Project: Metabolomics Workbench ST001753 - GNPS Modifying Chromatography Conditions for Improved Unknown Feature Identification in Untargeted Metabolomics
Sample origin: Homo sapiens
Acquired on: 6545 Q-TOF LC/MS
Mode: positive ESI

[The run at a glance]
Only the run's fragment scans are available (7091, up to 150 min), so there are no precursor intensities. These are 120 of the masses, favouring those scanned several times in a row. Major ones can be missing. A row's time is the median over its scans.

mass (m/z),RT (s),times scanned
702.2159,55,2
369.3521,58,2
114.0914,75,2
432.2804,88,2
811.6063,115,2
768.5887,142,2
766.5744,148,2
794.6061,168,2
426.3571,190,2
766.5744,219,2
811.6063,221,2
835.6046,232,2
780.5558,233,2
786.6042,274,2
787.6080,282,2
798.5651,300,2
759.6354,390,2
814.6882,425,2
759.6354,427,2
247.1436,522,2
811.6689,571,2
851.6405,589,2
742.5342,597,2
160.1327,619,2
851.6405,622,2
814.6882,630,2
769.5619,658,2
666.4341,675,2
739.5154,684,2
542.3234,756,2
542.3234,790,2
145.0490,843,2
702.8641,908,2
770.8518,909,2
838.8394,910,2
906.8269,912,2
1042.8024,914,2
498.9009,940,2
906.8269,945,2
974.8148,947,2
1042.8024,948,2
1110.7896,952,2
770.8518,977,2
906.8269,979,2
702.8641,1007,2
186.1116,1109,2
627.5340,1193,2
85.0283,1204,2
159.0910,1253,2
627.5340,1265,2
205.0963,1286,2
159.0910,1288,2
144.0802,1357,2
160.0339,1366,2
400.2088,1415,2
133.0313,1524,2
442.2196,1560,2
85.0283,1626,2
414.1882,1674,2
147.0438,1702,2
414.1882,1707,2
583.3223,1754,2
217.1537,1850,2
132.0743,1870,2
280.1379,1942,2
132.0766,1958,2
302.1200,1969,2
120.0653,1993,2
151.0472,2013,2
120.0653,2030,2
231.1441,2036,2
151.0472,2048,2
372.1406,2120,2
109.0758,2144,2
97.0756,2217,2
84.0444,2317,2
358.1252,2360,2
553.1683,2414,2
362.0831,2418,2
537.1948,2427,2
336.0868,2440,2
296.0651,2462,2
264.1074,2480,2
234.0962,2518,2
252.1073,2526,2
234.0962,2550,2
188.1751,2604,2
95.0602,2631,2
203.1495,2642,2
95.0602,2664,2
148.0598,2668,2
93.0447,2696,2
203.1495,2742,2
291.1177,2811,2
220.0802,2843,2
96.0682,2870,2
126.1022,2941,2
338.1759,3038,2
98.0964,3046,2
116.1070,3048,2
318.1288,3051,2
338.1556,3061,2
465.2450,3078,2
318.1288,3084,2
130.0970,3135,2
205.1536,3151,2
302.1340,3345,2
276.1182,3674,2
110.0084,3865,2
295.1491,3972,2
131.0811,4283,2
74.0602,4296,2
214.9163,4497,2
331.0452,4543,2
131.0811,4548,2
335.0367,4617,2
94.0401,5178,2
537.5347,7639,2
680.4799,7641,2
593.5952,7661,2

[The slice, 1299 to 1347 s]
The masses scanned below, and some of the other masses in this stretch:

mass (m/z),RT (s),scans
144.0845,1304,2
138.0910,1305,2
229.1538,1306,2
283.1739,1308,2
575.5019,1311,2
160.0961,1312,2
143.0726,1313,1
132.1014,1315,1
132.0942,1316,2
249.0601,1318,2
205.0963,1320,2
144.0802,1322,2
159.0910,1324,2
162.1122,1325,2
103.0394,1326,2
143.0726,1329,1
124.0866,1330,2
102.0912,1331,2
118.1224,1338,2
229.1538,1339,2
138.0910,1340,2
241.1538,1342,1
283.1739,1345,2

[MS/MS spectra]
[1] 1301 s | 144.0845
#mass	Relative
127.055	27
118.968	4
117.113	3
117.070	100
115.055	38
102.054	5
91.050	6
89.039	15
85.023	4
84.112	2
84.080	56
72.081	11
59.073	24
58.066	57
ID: By mass alone: 84.080 C5H10N+, 72.081 C4H10N+, 58.066 C3H8N+. Possible markers: 84.080 (lysine or pipecolate immonium). Formula: undetermined. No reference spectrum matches.

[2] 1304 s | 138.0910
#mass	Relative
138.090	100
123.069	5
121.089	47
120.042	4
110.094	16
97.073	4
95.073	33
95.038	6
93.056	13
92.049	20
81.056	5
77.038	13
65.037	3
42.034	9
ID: Mass differences fit C2H6O to 92.049. Candidate ion formulas, none certain: C8H12NO+, score 0.73. Top candidate: [M+H]+ of C8H11NO. Under C8H12NO+: assigned ions: 92.049 C6H6N+, 77.038 C6H5+, 42.034 C2H4N+. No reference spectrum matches.

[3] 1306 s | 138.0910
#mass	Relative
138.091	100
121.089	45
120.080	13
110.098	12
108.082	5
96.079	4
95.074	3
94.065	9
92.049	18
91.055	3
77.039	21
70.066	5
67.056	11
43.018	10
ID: Likely formula C8H11NO ([M+H]+, ion C8H12NO+). (p = 0.71).
Ranked candidates:
  2,4,6-Trimethylpyridine 1-oxide, Cc1cc(C)[n+]([O-])c(C)c1 as [M+H]+ (25%)
  1-hydroxy-2,4,5-trimethylpyridin-1-ium, Cc1cc(C)[n+](O)cc1C as [M]+ (13%)
  1-hydroxy-2,3,6-trimethylpyridin-1-ium, Cc1ccc(C)[n+](O)c1C as [M]+ (9%)
  1-hydroxy-2,3,4-trimethylpyridin-1-ium, Cc1cc[n+](O)c(C)c1C as [M]+ (7%)
  2,3,5-trimethyl-1-oxidopyridin-1-ium, Cc1cc(C)c(C)[n+]([O-])c1 as [M+H]+ (4%)
  not listed (42%)
Peak assignments:
  m/z 43.018 C2H3O+ (C6H9N lost)
  m/z 70.066 C4H8N+ (C4H4O lost)
  m/z 77.039 C6H5+ (C2H7NO lost)
  m/z 91.055 C7H7+ (CH5NO lost)
  m/z 92.049 C6H6N+ (C2H6O lost)
  m/z 94.065 C6H8N+ (C2H4O lost)
  m/z 108.082 C7H10N+ (CH2O lost)
  m/z 120.080 C8H10N+ (H2O lost)
  m/z 121.089 C8H11N+•
  m/z 138.091 C8H12NO+ (precursor)

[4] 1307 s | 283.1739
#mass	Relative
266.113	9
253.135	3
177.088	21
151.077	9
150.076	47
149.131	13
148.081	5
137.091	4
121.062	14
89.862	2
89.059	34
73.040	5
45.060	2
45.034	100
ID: Ion formula probably C12H27O7+. Another ion of the same compound would help confirm this. (p = 0.56).
Peak assignments:
  m/z 45.034 C2H5O+
  m/z 89.059 C4H9O2+
  m/z 151.077 C9H11O2+

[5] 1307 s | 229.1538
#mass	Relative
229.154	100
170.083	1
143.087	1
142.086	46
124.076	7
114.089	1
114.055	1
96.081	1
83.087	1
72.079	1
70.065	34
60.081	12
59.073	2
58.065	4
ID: Tentatively Tmap, CC(C(=O)N1CCCC1C(=O)[O-])[N+](C)(C)C or a related isomer (C11H21N2O3, [M]+). (p = 0.51). Likely class: Carboxylic acids and derivatives.
Ranked candidates for C11H20N2O3 [M]+:
  Tmap, CC(C(=O)N1CCCC1C(=O)[O-])[N+](C)(C)C (41%)
  not listed (59%)
Peak assignments:
  m/z 58.065 C3H8N+
  m/z 60.081 C3H10N+
  m/z 70.065 C4H8N+
  m/z 124.076 C7H10NO+
  m/z 142.086 C7H12NO2+ (C4H9NO lost)
  m/z 229.154 C11H21N2O3+ (precursor)

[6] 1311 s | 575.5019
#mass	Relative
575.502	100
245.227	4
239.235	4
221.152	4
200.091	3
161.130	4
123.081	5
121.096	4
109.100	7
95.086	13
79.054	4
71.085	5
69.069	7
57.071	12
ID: Ion formula probably C37H67O4+.
Peak assignments:
  m/z 69.069 C5H9+
  m/z 71.085 C5H11+
  m/z 79.054 C6H7+
  m/z 95.086 C7H11+
  m/z 109.100 C8H13+
  m/z 123.081 C8H11O+
  m/z 221.152 C14H21O2+
  m/z 239.235 C16H31O+
  m/z 245.227 C18H29+
  m/z 575.502 C37H67O4+ (precursor)

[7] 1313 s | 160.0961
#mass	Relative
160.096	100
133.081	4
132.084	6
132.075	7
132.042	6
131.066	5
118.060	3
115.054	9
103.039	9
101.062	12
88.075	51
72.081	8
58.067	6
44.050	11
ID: Likely formula C7H13NO3 ([M+H]+, ion C7H14NO3+). (p = 0.88).
Peak assignments:
  m/z 44.050 C2H6N+
  m/z 72.081 C4H10N+ (C3H4O3 lost)
  m/z 88.075 C4H10NO+ (C3H4O2 lost)
  m/z 103.039 C4H7O3+ (C3H7N lost)
  m/z 160.096 C7H14NO3+ (precursor)

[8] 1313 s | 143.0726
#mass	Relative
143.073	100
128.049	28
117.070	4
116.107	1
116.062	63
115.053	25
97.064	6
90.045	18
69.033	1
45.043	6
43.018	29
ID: Mass differences fit HCN to 116.062. Formula: undetermined. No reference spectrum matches.

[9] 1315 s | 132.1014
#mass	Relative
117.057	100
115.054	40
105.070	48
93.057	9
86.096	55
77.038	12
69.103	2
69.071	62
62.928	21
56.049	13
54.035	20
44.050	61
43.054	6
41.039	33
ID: The ion is C6H14NO2+. (p = 1.00). Likely class: Carboxylic acids and derivatives.
Peak assignments:
  m/z 41.039 C3H5+ (C3H9NO2 lost)
  m/z 43.054 C3H7+ (C3H7NO2 lost)
  m/z 44.050 C2H6N+ (C4H8O2 lost)
  m/z 54.035 C3H4N+
  m/z 56.049 C3H6N+ (C3H8O2 lost)
  m/z 69.071 C5H9+ (CH5NO2 lost)
  m/z 86.096 C5H12N+ (CH2O2 lost)

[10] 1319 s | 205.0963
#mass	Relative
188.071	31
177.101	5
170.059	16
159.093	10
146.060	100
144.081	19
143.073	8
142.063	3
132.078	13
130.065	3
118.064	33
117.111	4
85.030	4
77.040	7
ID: Likely formula C11H12N2O2 ([M+H]+, ion C11H13N2O2+). (p = 0.95).
Peak assignments:
  m/z 77.040 C6H5+
  m/z 118.064 C8H8N+ (C3H5NO2 lost)
  m/z 144.081 C10H10N+ (CH3NO2 lost)
  m/z 146.060 C9H8NO+ (C2H5NO lost)
  m/z 159.093 C10H11N2+ (CH2O2 lost)
  m/z 170.059 C11H8NO+ (H2O + NH3 lost)
  m/z 177.101 C10H13N2O+ (CO lost)
  m/z 188.071 C11H10NO2+ (NH3 lost)

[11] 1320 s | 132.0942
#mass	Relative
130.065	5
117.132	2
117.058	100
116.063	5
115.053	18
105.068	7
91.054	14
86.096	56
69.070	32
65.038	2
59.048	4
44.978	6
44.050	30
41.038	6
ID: By mass alone: 91.054 C7H7+. Formula: undetermined. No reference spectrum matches.

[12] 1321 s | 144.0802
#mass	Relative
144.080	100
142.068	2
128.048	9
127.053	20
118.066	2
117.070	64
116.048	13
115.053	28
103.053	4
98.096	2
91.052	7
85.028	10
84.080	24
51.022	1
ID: The ion is C10H10N+. May be an in-source fragment. (p = 1.00).
Peak assignments:
  m/z 103.053 C8H7+ (C2H3N lost)
  m/z 115.053 C9H7+ (CH3N lost)
  m/z 117.070 C9H9+ (HCN lost)
  m/z 127.053 C10H7+ (NH3 lost)
  m/z 144.080 C10H10N+ (precursor)

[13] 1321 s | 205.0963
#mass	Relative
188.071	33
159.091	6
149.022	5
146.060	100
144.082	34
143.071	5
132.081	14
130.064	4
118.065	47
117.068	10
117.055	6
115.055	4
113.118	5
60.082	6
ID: Likely formula C11H12N2O2 ([M+H]+, ion C11H13N2O2+). (p = 0.97). Likely class: Indoles and derivatives.
Peak assignments:
  m/z 115.055 C9H7+ (C2H6N2O2 lost)
  m/z 118.065 C8H8N+ (C3H5NO2 lost)
  m/z 132.081 C9H10N+ (C2H3NO2 lost)
  m/z 144.082 C10H10N+ (CH3NO2 lost)
  m/z 146.060 C9H8NO+ (C2H5NO lost)
  m/z 159.091 C10H11N2+ (CH2O2 lost)
  m/z 188.071 C11H10NO2+ (NH3 lost)

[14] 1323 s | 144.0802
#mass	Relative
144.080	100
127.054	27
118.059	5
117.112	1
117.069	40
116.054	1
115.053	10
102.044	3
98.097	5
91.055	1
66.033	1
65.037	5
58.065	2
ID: The ion is C10H10N+. May be an in-source fragment. (p = 1.00).
Peak assignments:
  m/z 115.053 C9H7+ (CH3N lost)
  m/z 117.069 C9H9+ (HCN lost)
  m/z 127.054 C10H7+ (NH3 lost)
  m/z 144.080 C10H10N+ (precursor)

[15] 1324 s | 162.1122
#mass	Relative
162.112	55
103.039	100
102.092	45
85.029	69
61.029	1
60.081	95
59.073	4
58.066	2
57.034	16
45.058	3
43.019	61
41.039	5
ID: The ion is C7H16NO3+. (p = 1.00). Likely class: Organonitrogen compounds.
Peak assignments:
  m/z 41.039 C3H5+
  m/z 43.019 C2H3O+
  m/z 57.034 C3H5O+
  m/z 60.081 C3H10N+
  m/z 85.029 C4H5O2+
  m/z 102.092 C5H12NO+ (C2H4O2 lost)
  m/z 103.039 C4H7O3+ (C3H9N lost)
  m/z 162.112 C7H16NO3+ (precursor)

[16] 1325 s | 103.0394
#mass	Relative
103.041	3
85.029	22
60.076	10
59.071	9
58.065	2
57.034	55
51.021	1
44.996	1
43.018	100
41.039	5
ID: The ion is C4H7O3+. May be an in-source fragment. (p = 1.00).
Peak assignments:
  m/z 41.039 C3H5+ (CH2O3 lost)
  m/z 43.018 C2H3O+ (C2H4O2 lost)
  m/z 57.034 C3H5O+ (CH2O2 lost)
  m/z 85.029 C4H5O2+ (H2O lost)

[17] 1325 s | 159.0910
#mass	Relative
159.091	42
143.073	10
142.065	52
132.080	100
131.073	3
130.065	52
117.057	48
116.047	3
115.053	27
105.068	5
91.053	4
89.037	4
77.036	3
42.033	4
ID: Likely formula C10H10N2 ([M+H]+, ion C10H11N2+). (p = 0.79).
Peak assignments:
  m/z 115.053 C9H7+ (CH4N2 lost)
  m/z 117.057 C8H7N+•
  m/z 130.065 C9H8N+ (CH3N lost)
  m/z 132.080 C9H10N+ (HCN lost)
  m/z 142.065 C10H8N+ (NH3 lost)
  m/z 159.091 C10H11N2+ (precursor)

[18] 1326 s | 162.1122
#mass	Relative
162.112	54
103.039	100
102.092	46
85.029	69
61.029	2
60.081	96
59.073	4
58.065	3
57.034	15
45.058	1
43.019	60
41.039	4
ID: The ion is C7H16NO3+. (p = 1.00). Likely class: Organonitrogen compounds.
Peak assignments:
  m/z 41.039 C3H5+
  m/z 43.019 C2H3O+
  m/z 57.034 C3H5O+
  m/z 60.081 C3H10N+
  m/z 85.029 C4H5O2+
  m/z 102.092 C5H12NO+ (C2H4O2 lost)
  m/z 103.039 C4H7O3+ (C3H9N lost)
  m/z 162.112 C7H16NO3+ (precursor)

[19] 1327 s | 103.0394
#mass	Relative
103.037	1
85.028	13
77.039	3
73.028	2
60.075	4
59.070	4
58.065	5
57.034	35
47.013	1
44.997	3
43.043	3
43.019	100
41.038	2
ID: The ion is C4H7O3+. May be an in-source fragment. (p = 1.00).
Peak assignments:
  m/z 43.019 C2H3O+ (C2H4O2 lost)
  m/z 57.034 C3H5O+ (CH2O2 lost)
  m/z 85.028 C4H5O2+ (H2O lost)

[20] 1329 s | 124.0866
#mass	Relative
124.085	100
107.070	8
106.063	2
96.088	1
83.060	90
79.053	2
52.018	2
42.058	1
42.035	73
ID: Candidate ion formulas, none certain: C6H10N3+, score 0.77. Under C6H10N3+: assigned product ions: 83.060 C4H7N2+, 42.035 C2H4N+. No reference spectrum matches.

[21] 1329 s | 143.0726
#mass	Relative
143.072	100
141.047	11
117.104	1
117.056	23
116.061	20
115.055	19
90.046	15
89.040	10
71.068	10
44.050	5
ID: Mass differences fit HCN to 116.061, 3 H2O to 89.040. By mass alone: 115.055 C9H7+. Formula: undetermined. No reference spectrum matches.

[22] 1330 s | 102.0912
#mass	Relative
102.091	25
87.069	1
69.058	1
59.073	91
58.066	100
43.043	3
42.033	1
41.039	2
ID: Likely Glycine betaine aldehyde, C[N+](C)(C)CC=O (C5H12NO, [M]+). (p = 0.87).
Ranked candidates for C5H12NO [M]+:
  Glycine betaine aldehyde, C[N+](C)(C)CC=O (87%)
  not listed (13%)
Peak assignments:
  m/z 58.066 C3H8N+ dimethyliminium
  m/z 102.091 C5H12NO+ (precursor)

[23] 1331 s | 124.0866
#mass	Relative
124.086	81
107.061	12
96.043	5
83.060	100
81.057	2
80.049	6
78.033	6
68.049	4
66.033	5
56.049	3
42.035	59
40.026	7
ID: The ion is C6H10N3+. (p = 1.00).
Peak assignments:
  m/z 42.035 C2H4N+ (C4H6N2 lost)
  m/z 66.033 C4H4N+ (C2H6N2 lost)
  m/z 78.033 C5H4N+ (CH6N2 lost)
  m/z 80.049 C5H6N+ (CH4N2 lost)
  m/z 83.060 C4H7N2+ (C2H3N lost)
  m/z 107.061 C6H7N2+ (NH3 lost)
  m/z 124.086 C6H10N3+ (precursor)

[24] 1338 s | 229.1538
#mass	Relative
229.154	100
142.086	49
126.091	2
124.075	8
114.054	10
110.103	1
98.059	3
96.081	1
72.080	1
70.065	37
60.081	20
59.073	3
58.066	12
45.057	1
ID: Tentatively Tmap, CC(C(=O)N1CCCC1C(=O)[O-])[N+](C)(C)C or a related isomer (C11H21N2O3, [M]+). (p = 0.51). Likely class: Carboxylic acids and derivatives.
Ranked candidates for C11H20N2O3 [M]+:
  Tmap, CC(C(=O)N1CCCC1C(=O)[O-])[N+](C)(C)C (40%)
  not listed (60%)
Peak assignments:
  m/z 58.066 C3H8N+
  m/z 60.081 C3H10N+
  m/z 70.065 C4H8N+
  m/z 98.059 C5H8NO+
  m/z 114.054 C5H8NO2+
  m/z 124.075 C7H10NO+
  m/z 142.086 C7H12NO2+ (C4H9NO lost)
  m/z 229.154 C11H21N2O3+ (precursor)

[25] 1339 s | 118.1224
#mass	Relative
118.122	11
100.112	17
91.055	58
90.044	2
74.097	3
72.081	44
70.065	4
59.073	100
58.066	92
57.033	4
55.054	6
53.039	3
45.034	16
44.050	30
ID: Likely N,N-Diethylethanolamine, CCN(CC)CCO (C6H15NO, [M+H]+). (p = 0.78). Likely class: Organonitrogen compounds.
Ranked candidates for C6H15NO [M+H]+:
  N,N-Diethylethanolamine, CCN(CC)CCO (78%)
  not listed (22%)
Peak assignments:
  m/z 44.050 C2H6N+ (C4H10O lost)
  m/z 45.034 C2H5O+ (C4H11N lost)
  m/z 55.054 C4H7+
  m/z 58.066 C3H8N+ (C3H8O lost)
  m/z 72.081 C4H10N+ (C2H6O lost)
  m/z 100.112 C6H14N+ (H2O lost)
  m/z 118.122 C6H16NO+ (precursor)

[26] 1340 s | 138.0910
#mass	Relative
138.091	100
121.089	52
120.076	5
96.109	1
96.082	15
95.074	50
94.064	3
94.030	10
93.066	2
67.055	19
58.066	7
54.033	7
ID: Likely formula C8H11NO ([M+H]+, ion C8H12NO+). (p = 0.71).
Ranked candidates:
  2,4,6-Trimethylpyridine 1-oxide, Cc1cc(C)[n+]([O-])c(C)c1 as [M+H]+ (25%)
  1-hydroxy-2,4,5-trimethylpyridin-1-ium, Cc1cc(C)[n+](O)cc1C as [M]+ (13%)
  1-hydroxy-2,3,6-trimethylpyridin-1-ium, Cc1ccc(C)[n+](O)c1C as [M]+ (9%)
  1-hydroxy-2,3,4-trimethylpyridin-1-ium, Cc1cc[n+](O)c(C)c1C as [M]+ (7%)
  2,3,5-trimethyl-1-oxidopyridin-1-ium, Cc1cc(C)c(C)[n+]([O-])c1 as [M+H]+ (4%)
  not listed (42%)
Peak assignments:
  m/z 54.033 C3H4N+ (C5H8O lost)
  m/z 58.066 C3H8N+ (C5H4O lost)
  m/z 67.055 C5H7+ (C3H5NO lost)
  m/z 121.089 C8H11N+•
  m/z 138.091 C8H12NO+ (precursor)

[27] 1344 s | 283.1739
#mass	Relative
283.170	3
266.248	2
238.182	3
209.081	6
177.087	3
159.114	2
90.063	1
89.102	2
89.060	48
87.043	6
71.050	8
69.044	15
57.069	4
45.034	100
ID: Best structure, with high confidence: Hexaethylene glycol, OCCOCCOCCOCCOCCOCCO (C12H26O7, [M+H]+). (p = 0.93).
Ranked candidates for C12H26O7 [M+H]+:
  Hexaethylene glycol, OCCOCCOCCOCCOCCOCCO (93%)
  not listed (7%)
Peak assignments:
  m/z 45.034 C2H5O+
  m/z 71.050 C4H7O+
  m/z 87.043 C4H7O2+
  m/z 89.060 C4H9O2+ from *CCOCCO

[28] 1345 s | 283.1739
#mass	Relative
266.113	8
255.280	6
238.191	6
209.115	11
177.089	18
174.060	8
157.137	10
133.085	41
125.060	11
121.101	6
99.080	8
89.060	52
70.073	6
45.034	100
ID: Best structure, with high confidence: Hexaethylene glycol, OCCOCCOCCOCCOCCOCCO (C12H26O7, [M+H]+). (p = 0.92). Likely class: Organooxygen compounds.
Ranked candidates for C12H26O7 [M+H]+:
  Hexaethylene glycol, OCCOCCOCCOCCOCCOCCO (92%)
  not listed (8%)
Peak assignments:
  m/z 45.034 C2H5O+
  m/z 89.060 C4H9O2+ from *CCOCCO
  m/z 99.080 C6H11O+
  m/z 121.101 C9H13+
  m/z 125.060 C7H9O2+
  m/z 133.085 C6H13O3+ from *CCOCCOCCO

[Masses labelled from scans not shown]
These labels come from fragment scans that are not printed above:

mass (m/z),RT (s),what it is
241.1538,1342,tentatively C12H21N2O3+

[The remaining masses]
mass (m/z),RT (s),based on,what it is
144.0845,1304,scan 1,unknown
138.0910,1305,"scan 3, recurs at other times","probably C8H11NO [M+H]+ (perhaps background, or a peak's tail)"
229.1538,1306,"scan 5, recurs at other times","tentatively Tmap or an isomer, C11H21N2O3 [M]+ (perhaps background, or a peak's tail)"
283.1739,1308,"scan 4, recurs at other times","tentatively C12H27O7+ (perhaps background, or a peak's tail)"
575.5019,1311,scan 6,tentatively C37H67O4+
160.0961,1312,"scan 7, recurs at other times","probably C7H13NO3 [M+H]+ (perhaps background, or a peak's tail)"
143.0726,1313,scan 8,unknown
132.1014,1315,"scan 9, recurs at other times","C6H14NO2+ (perhaps background, or a peak's tail)"
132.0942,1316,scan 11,unknown
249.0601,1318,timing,probably [M+2Na-H]+ of the molecule that gives 205.0963 (C11H12N2O2)
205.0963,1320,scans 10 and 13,probably C11H12N2O2 [M+H]+
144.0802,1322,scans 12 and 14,C10H10N+
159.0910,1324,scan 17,probably C10H10N2 [M+H]+
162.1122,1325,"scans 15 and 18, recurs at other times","C7H16NO3+ (perhaps background, or a peak's tail)"
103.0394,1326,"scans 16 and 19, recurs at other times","C4H7O3+ (perhaps background, or a peak's tail)"
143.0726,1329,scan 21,unknown
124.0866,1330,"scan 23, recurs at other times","C6H10N3+ (perhaps background, or a peak's tail)"
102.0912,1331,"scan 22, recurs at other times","likely Glycine betaine aldehyde, C5H12NO [M]+ (perhaps background, or a peak's tail)"
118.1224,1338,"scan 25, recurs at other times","likely N,N-Diethylethanolamine, C6H15NO [M+H]+, usually a lab contaminant (perhaps background, or a peak's tail)"
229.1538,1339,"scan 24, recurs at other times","tentatively Tmap or an isomer, C11H21N2O3 [M]+ (perhaps background, or a peak's tail)"
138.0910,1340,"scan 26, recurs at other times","probably C8H11NO [M+H]+ (perhaps background, or a peak's tail)"
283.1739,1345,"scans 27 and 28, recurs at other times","Hexaethylene glycol, C12H26O7 [M+H]+, usually a lab contaminant (perhaps background, or a peak's tail)"

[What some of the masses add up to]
- At 1320 s, 2 masses probably come from one molecule, C11H12N2O2: 205.0963 [M+H]+ and 249.0601 [M+2Na-H]+.